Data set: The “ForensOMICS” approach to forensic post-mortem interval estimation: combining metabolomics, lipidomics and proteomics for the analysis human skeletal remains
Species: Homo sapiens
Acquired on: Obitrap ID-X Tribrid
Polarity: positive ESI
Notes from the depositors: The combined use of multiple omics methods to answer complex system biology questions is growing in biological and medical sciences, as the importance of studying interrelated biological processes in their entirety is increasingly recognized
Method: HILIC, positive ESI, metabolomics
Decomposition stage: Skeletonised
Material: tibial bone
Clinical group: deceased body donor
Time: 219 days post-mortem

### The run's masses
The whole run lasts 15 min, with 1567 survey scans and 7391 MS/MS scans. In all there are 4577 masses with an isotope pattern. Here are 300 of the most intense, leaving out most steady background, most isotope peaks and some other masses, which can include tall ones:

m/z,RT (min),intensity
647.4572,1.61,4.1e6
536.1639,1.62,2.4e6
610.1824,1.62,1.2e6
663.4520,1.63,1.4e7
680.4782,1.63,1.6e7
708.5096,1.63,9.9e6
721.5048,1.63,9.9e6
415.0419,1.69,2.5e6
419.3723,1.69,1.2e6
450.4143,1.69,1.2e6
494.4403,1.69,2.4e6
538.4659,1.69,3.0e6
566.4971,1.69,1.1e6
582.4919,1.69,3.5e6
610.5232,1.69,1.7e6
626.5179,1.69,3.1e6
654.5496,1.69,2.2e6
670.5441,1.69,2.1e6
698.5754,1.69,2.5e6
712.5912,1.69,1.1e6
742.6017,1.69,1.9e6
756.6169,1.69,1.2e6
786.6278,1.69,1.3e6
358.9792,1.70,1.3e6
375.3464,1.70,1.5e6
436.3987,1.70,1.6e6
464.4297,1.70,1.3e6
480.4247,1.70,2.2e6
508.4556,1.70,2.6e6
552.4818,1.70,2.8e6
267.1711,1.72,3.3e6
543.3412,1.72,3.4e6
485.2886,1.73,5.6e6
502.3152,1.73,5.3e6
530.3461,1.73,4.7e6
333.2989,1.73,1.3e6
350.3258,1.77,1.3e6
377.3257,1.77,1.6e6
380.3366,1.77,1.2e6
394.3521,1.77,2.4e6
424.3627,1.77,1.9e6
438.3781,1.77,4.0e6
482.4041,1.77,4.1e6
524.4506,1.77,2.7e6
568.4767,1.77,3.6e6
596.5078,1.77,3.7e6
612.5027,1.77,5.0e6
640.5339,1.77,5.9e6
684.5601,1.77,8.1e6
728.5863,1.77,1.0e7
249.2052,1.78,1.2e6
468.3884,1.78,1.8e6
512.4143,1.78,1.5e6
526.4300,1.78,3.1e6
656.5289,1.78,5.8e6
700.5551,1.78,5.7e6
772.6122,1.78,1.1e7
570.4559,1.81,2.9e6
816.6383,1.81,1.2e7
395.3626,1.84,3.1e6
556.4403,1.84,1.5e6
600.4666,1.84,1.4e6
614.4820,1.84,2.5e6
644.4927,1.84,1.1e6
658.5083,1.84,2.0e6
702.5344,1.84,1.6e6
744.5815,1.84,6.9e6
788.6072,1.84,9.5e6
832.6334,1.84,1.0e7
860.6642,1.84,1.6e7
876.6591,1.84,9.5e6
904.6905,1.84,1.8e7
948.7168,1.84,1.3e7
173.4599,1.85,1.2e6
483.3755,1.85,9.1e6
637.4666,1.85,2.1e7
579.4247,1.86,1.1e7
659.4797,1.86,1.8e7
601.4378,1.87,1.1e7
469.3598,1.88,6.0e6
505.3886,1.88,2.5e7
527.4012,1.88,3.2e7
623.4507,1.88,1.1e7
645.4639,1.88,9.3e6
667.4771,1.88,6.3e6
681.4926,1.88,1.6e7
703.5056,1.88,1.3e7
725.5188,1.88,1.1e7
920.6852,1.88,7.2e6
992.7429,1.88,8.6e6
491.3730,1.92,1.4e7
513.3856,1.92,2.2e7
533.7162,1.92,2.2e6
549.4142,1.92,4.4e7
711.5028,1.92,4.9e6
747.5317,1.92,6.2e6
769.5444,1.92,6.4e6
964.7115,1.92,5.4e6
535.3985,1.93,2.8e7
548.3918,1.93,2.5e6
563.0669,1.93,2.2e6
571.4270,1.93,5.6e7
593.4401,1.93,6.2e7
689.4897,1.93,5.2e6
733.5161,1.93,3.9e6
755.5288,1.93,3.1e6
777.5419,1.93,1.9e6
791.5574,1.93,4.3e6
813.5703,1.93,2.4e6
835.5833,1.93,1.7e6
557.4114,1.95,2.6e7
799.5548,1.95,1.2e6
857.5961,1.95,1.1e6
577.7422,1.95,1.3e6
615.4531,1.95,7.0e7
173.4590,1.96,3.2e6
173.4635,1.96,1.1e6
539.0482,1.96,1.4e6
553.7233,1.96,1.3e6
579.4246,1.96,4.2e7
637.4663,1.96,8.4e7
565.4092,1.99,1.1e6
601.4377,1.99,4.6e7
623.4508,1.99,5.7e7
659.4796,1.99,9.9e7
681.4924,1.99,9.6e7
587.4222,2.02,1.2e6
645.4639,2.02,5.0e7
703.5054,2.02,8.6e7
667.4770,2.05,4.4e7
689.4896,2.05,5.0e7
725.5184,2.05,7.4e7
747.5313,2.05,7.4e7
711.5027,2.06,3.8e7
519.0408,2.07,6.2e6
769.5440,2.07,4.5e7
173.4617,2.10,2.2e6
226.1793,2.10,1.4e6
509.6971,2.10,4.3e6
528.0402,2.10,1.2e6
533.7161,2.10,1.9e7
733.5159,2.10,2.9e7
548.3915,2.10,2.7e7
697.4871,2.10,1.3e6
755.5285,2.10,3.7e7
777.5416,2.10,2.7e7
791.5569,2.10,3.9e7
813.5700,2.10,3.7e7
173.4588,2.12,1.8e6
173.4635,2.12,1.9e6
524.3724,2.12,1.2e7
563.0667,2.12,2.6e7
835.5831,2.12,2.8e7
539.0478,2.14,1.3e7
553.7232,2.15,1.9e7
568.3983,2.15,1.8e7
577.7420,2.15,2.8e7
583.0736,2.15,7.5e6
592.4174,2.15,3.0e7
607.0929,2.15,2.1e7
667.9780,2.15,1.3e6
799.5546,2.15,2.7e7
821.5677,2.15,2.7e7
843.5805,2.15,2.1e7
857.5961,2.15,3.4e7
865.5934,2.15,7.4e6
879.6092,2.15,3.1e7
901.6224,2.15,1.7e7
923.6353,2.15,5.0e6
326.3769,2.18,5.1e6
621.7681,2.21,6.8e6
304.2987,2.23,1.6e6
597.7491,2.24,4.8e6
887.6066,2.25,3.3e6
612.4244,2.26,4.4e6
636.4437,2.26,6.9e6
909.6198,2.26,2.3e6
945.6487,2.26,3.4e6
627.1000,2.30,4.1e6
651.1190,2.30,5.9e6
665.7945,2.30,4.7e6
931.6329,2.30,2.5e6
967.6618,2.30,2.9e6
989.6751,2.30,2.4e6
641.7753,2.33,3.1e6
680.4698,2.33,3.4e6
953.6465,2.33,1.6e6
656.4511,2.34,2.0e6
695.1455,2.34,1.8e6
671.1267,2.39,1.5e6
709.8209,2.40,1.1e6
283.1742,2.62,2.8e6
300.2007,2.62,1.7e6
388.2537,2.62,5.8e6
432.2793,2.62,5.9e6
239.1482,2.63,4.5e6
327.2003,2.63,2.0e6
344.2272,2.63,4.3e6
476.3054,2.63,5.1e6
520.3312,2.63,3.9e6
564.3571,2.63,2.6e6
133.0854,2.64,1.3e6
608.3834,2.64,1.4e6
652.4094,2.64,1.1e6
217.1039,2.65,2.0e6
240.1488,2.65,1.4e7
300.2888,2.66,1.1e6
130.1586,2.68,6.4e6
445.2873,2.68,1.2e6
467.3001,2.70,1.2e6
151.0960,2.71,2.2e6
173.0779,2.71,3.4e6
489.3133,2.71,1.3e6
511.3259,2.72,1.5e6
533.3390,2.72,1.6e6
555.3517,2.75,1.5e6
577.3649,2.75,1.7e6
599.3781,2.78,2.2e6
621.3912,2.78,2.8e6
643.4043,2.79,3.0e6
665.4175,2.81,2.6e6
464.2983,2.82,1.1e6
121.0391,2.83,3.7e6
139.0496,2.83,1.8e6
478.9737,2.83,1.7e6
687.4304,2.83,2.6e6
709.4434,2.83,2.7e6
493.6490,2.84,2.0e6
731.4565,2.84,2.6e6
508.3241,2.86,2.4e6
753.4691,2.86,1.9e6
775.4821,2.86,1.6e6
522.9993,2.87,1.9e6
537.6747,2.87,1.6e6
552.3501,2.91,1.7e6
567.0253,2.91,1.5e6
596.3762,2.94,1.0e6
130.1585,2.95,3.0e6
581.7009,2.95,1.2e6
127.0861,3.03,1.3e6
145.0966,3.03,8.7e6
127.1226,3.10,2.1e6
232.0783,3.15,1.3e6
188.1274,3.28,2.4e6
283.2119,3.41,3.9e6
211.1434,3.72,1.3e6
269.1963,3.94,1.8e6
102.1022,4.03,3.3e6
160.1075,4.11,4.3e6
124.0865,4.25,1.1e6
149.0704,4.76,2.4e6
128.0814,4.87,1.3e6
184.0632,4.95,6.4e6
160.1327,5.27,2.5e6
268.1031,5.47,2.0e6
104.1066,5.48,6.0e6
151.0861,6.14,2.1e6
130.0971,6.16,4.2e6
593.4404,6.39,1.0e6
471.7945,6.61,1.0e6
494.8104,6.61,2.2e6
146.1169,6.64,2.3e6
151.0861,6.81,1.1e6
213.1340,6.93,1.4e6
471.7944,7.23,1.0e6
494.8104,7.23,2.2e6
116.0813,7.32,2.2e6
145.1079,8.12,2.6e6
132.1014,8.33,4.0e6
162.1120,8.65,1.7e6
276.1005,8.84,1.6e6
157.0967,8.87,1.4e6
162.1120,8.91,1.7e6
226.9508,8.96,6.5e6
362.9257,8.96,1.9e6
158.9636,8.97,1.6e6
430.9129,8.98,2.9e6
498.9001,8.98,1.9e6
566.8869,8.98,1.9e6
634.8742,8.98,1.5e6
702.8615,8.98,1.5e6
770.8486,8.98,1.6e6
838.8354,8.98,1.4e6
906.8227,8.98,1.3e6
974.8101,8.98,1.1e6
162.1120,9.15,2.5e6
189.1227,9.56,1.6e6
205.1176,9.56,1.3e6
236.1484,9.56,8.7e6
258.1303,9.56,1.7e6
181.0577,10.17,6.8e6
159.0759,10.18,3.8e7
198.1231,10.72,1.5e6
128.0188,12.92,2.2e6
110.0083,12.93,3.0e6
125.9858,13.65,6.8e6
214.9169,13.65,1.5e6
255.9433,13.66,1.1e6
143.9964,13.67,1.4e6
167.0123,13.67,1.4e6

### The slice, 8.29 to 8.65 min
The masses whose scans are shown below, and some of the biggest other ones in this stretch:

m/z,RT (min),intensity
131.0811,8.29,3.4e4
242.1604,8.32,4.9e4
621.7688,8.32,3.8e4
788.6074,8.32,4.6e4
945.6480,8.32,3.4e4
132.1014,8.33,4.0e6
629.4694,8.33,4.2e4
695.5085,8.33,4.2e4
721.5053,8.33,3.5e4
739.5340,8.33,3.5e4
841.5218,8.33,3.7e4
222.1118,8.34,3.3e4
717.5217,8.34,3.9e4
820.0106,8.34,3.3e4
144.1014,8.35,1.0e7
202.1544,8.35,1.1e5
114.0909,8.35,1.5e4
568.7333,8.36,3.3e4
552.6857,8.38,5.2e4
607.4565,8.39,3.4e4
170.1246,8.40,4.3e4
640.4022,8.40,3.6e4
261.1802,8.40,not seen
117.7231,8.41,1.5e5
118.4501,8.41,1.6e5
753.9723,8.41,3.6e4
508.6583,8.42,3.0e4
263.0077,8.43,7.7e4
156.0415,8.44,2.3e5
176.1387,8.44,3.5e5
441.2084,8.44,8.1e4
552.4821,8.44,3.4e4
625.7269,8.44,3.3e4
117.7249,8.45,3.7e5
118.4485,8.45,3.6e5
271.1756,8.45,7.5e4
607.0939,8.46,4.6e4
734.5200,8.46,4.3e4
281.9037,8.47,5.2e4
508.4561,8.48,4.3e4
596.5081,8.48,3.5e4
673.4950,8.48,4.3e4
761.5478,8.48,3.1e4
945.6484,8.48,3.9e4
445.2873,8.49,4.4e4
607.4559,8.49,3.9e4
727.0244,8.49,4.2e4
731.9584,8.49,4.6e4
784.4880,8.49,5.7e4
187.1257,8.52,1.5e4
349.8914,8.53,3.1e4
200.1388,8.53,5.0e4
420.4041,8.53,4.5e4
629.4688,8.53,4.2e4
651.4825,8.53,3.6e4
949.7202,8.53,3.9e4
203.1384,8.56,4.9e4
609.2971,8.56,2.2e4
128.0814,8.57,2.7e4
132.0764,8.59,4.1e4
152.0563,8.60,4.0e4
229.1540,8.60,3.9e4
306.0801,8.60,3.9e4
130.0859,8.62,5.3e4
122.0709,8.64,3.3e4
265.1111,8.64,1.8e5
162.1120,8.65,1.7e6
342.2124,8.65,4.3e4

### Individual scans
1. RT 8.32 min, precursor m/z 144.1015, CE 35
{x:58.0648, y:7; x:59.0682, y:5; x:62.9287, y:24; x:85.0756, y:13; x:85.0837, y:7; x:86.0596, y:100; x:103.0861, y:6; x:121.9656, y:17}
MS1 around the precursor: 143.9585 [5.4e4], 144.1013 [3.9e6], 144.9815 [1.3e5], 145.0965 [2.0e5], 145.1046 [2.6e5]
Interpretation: Composition C7H14NO2+; not identified further. (p = 0.99).
Annotated peaks:
  86.0596 = C4H8NO+ (C3H6O lost)
  58.0648 = C3H8N+ (C4H6O2 lost)

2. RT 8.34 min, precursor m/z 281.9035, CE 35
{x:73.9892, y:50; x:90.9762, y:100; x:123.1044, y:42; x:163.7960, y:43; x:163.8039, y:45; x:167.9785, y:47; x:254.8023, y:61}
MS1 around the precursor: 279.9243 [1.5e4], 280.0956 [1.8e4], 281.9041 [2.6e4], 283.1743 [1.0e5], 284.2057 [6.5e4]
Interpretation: Likely inorganic or metal-containing ion. (p = 0.65)

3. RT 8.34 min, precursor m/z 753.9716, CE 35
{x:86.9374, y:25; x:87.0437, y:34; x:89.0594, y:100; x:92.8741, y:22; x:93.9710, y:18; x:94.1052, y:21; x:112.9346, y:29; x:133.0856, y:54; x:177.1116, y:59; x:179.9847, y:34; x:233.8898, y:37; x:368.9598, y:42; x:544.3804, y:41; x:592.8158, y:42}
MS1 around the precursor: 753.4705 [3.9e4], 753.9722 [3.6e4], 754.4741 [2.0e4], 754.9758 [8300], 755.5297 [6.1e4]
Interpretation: No formula scored well. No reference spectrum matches. The spectrum may be mixed.

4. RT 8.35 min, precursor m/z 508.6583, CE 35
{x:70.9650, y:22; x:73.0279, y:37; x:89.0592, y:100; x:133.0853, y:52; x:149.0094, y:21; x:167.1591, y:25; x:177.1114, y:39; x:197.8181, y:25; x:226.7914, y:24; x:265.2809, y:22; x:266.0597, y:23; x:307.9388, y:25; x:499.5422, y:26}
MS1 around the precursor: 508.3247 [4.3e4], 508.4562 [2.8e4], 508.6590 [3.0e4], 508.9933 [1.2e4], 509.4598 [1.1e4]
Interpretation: No formula scored well. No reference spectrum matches. The spectrum may be mixed.

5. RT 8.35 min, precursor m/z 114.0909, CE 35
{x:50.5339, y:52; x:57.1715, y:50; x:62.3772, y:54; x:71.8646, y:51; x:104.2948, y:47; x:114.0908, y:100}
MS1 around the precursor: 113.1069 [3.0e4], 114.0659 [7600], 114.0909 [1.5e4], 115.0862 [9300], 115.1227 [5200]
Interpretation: Composition C6H12NO+; not identified further. This scan alone may not settle the call. Much of the strong signal is not assigned to this ion.

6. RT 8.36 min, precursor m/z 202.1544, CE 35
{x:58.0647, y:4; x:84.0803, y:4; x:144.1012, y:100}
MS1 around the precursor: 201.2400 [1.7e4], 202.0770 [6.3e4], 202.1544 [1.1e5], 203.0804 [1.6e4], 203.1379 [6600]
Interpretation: Composition C9H20N3O2+; not identified further. (p = 0.97).
Annotated peaks:
  144.1012 = C7H14NO2+ (C2H6N2 lost)
  84.0803 = C5H10N+
  58.0647 = C3H8N+

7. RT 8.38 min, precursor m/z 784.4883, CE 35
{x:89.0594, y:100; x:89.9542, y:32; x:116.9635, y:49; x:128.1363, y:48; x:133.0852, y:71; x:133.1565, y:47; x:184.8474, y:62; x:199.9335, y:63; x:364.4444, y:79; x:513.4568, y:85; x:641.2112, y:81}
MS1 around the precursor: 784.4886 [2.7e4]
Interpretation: Tentative composition C34H74NO18+. This scan alone may not settle the call. Much of the strong signal is not assigned to this ion.

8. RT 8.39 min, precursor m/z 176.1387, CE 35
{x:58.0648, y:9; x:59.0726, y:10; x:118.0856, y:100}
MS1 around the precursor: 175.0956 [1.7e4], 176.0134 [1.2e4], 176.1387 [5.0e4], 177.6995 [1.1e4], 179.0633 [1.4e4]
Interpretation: Tentative composition C7H18N3O2+. (p = 0.84).
Annotated peaks:
  118.0856 = C5H12NO2+ (C2H6N2 lost)
  58.0648 = C3H8N+

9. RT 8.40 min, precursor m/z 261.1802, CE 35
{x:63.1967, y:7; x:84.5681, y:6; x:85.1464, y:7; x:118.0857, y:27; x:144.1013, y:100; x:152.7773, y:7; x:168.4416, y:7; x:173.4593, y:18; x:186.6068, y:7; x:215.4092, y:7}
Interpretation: Composition C12H25N2O4+; not identified further. (p = 0.99).
Annotated peaks:
  144.1013 = C7H14NO2+
  118.0857 = C5H12NO2+

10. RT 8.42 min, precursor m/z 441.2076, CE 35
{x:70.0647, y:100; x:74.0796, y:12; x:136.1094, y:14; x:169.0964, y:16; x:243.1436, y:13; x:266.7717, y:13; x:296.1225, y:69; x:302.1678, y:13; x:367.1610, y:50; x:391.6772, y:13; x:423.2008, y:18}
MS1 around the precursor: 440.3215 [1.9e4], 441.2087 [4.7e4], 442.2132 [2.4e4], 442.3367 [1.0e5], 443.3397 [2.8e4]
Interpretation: No formula scored well. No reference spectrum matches.

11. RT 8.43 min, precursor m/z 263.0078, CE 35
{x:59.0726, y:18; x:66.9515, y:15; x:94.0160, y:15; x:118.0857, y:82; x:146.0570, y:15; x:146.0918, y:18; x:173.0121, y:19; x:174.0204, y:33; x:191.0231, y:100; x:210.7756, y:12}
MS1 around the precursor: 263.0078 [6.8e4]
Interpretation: No formula scored well. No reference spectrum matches.

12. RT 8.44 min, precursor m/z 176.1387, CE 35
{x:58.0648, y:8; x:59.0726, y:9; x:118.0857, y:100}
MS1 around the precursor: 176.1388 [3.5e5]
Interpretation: Tentative composition C7H18N3O2+. (p = 0.84).
Annotated peaks:
  118.0857 = C5H12NO2+ (C2H6N2 lost)
  58.0648 = C3H8N+

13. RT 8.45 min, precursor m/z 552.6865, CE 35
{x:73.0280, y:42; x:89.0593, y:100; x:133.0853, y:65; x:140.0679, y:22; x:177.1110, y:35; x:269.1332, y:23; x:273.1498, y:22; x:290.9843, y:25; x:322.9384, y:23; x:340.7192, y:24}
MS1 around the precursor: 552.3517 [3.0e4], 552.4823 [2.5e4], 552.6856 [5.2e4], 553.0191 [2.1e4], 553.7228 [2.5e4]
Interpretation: No formula scored well. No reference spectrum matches. The spectrum may be mixed.

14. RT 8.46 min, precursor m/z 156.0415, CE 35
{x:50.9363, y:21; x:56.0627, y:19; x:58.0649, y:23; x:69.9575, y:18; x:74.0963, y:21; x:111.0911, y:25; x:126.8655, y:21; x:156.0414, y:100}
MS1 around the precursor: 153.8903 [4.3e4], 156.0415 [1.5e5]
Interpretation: Tentative composition C3H11NO4P+. This scan alone may not settle the call.

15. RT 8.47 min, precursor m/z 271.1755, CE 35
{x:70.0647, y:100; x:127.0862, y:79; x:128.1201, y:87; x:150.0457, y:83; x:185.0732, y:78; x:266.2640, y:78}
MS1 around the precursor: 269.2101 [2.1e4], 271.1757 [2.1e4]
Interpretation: Composition C12H23N4O3+; not identified further. This scan alone may not settle the call.

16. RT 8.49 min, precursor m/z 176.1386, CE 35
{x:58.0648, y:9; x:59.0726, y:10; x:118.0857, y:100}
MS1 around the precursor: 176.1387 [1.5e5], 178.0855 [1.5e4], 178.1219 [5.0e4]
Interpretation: Tentative composition C7H18N3O2+. (p = 0.84).
Annotated peaks:
  118.0857 = C5H12NO2+ (C2H6N2 lost)
  58.0648 = C3H8N+

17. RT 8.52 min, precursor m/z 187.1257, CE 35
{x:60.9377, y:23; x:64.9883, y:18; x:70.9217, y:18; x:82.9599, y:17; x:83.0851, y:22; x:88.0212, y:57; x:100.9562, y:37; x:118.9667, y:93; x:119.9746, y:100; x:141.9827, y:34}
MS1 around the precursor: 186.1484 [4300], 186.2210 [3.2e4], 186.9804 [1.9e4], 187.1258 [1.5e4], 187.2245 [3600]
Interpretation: Tentative composition C9H19N2S+. Much of the strong signal is not assigned to this ion. The spectrum may be mixed.

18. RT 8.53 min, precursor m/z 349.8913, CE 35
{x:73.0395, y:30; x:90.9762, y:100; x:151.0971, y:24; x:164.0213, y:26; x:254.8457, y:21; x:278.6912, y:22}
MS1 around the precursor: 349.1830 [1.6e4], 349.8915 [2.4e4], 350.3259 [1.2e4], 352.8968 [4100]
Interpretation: No formula scored well. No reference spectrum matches.

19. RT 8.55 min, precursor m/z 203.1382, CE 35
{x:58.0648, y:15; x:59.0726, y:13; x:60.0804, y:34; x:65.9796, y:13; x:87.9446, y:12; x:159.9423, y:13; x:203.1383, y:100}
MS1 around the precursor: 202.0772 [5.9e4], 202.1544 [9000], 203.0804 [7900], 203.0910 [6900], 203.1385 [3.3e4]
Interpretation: Tentative composition C9H19N2O3+. (p = 0.51).
Candidates, with the chance of each:
  3-acetamido-4-(trimethylazaniumyl)butanoate, CC(=O)NC(CC(=O)O)C[N+](C)(C)C as [M]+ 0.11
  2-carbamoyl-2-(trimethylazaniumyl)pentanoate, CCCC(C(N)=O)(C(=O)[O-])[N+](C)(C)C as [M+H]+ 0.03
  other 0.86
Annotated peaks:
  203.1383 = C9H19N2O3+ precursor
  60.0804 = C3H10N+
  58.0648 = C3H8N+

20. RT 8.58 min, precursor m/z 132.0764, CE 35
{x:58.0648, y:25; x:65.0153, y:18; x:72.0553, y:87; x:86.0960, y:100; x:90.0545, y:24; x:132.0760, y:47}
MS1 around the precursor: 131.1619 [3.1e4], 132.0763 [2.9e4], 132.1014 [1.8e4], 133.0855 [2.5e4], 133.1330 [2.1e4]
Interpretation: Likely formula C4H9N3O2 ([M+H]+, ion C4H10N3O2+). (p = 0.99).
Candidates for C4H9N3O2 [M+H]+, with the chance of each:
  3-Guanidinopropionic acid, NC(N)=NCCC(=O)O 0.20
  (diaminomethylideneamino)methyl acetate, CC(=O)OCN=C(N)N 0.05
  3-(hydrazinylmethylideneamino)propanoic acid, NN=CNCCC(=O)O 0.04
  other 0.71
Annotated peaks:
  132.0760 = C4H10N3O2+ precursor
  90.0545 = C3H8NO2+ (CH2N2 lost)
  58.0648 = C3H8N+ (CH2N2O2 lost)

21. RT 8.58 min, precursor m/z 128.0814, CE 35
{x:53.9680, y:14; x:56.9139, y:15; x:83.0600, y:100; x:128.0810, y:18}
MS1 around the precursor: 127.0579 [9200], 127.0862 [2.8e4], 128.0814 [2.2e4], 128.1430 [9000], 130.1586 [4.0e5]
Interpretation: Likely formula C5H9N3O ([M+H]+, ion C5H10N3O+). (p = 0.78).
Annotated peaks:
  128.0810 = C5H10N3O+ precursor
  83.0600 = C4H7N2+ (CH3NO lost)

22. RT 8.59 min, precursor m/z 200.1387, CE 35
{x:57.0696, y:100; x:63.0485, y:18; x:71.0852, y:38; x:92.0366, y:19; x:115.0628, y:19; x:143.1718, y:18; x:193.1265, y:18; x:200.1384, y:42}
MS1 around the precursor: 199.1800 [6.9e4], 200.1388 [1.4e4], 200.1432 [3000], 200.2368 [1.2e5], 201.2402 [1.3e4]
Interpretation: Tentative composition C9H18N3O2+. This scan alone may not settle the call. (p = 0.88) The spectrum may be mixed.
Annotated peaks:
  200.1384 = C9H18N3O2+ precursor
  92.0366 = C5H4N2+•
  71.0852 = C5H11+
  57.0696 = C4H9+

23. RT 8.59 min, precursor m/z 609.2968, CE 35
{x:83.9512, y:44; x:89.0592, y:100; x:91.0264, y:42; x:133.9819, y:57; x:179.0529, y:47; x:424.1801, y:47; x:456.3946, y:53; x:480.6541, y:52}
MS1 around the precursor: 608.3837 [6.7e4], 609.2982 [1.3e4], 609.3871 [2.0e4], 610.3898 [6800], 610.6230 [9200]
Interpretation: Tentative composition C26H41N8O9+. This scan alone may not settle the call. (p = 0.70) The spectrum may be mixed.
Annotated peaks:
  424.1801 = C18H26N5O7+
  89.0592 = C4H9O2+

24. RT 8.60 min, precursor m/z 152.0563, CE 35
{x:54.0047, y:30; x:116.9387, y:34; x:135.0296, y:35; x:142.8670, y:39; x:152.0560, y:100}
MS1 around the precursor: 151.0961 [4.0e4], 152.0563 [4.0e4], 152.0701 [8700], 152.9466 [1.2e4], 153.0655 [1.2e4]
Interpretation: Tentative composition C5H6N5O+.

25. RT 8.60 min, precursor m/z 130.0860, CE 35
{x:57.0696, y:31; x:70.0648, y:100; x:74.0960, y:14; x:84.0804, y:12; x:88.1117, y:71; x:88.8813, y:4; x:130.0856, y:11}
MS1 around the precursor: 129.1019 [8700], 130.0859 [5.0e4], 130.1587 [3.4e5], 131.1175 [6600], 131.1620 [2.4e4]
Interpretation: Likely formula C6H11NO2 ([M+H]+, ion C6H12NO2+). (p = 0.93).
Candidates for C6H11NO2 [M+H]+, with the chance of each:
  2-iminohexanoic acid, CCCCC(=N)C(=O)O 0.04
  2-imino-3-methylpentanoic acid, CCC(C)C(=N)C(=O)O 0.04
  Pipecolic acid, O=C(O)C1CCCCN1 0.03
  other 0.89
Annotated peaks:
  130.0856 = C6H12NO2+ precursor
  84.0804 = C5H10N+ (CH2O2 lost)
  74.0960 = C4H12N+ (C2O2 lost)
  70.0648 = C4H8N+ (C2H4O2 lost)
  57.0696 = C4H9+ (C2H3NO2 lost)

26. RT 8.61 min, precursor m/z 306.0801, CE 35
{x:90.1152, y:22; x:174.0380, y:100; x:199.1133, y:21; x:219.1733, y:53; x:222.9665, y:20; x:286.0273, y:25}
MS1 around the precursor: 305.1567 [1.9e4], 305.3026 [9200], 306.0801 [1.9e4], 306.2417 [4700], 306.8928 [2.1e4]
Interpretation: Composition C10H13N5NaO5+; not identified further. This ion alone may not settle the call. Much of the strong signal is not assigned to this ion.

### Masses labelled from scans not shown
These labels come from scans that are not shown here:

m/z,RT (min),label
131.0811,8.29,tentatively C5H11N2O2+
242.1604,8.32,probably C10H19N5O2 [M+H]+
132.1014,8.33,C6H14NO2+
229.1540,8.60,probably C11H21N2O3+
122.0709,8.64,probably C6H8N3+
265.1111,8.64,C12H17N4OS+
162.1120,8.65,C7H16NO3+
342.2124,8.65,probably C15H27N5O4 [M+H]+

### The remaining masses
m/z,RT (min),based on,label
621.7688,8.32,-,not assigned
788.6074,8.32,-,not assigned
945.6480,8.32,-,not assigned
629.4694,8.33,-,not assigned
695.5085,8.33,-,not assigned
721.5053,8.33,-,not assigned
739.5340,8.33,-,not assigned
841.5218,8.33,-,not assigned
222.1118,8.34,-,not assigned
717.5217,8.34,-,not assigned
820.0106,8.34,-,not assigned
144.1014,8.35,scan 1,C7H14NO2+
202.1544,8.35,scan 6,C9H20N3O2+
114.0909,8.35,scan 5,probably C6H12NO+ (the spectrum may be mixed)
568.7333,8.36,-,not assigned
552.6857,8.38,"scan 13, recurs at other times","not assigned (perhaps background, or a peak's tail)"
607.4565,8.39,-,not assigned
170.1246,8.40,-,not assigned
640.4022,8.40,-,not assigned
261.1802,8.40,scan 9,"C12H25N2O4+ (not in the survey scan, so doubtful)"
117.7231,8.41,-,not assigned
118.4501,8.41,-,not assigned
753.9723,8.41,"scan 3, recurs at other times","not assigned (perhaps background, or a peak's tail)"
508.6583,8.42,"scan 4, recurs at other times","not assigned (perhaps background, or a peak's tail)"
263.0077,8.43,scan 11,not assigned
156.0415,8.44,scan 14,tentatively C3H11NO4P+
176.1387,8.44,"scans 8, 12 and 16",tentatively C7H18N3O2+
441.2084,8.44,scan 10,not assigned
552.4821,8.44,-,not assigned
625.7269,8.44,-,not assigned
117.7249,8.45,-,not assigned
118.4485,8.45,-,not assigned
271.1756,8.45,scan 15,probably C12H23N4O3+
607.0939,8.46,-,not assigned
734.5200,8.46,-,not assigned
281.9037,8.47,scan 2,probably an inorganic or metal-containing ion
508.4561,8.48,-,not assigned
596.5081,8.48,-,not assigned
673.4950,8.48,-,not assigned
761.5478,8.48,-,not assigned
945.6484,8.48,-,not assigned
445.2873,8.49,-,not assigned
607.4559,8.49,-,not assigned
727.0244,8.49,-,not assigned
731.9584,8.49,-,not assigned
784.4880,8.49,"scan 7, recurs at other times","tentatively C34H74NO18+ (the spectrum may be mixed) (perhaps background, or a peak's tail)"
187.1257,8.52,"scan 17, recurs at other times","tentatively C9H19N2S+ (the spectrum may be mixed) (perhaps background, or a peak's tail)"
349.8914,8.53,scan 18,not assigned
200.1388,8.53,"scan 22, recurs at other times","tentatively C9H18N3O2+ (the spectrum may be mixed) (perhaps background, or a peak's tail)"
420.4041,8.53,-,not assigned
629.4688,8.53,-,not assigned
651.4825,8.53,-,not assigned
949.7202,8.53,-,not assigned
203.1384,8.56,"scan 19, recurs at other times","tentatively C9H19N2O3+ (perhaps background, or a peak's tail)"
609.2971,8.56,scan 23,tentatively C26H41N8O9+ (the spectrum may be mixed)
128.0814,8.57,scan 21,probably C5H9N3O [M+H]+
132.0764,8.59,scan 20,probably C4H9N3O2 [M+H]+
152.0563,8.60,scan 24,tentatively C5H6N5O+
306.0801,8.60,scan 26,probably C10H13N5NaO5+ (the spectrum may be mixed)
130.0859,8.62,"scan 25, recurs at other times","probably C6H11NO2 [M+H]+ (perhaps background, or a peak's tail)"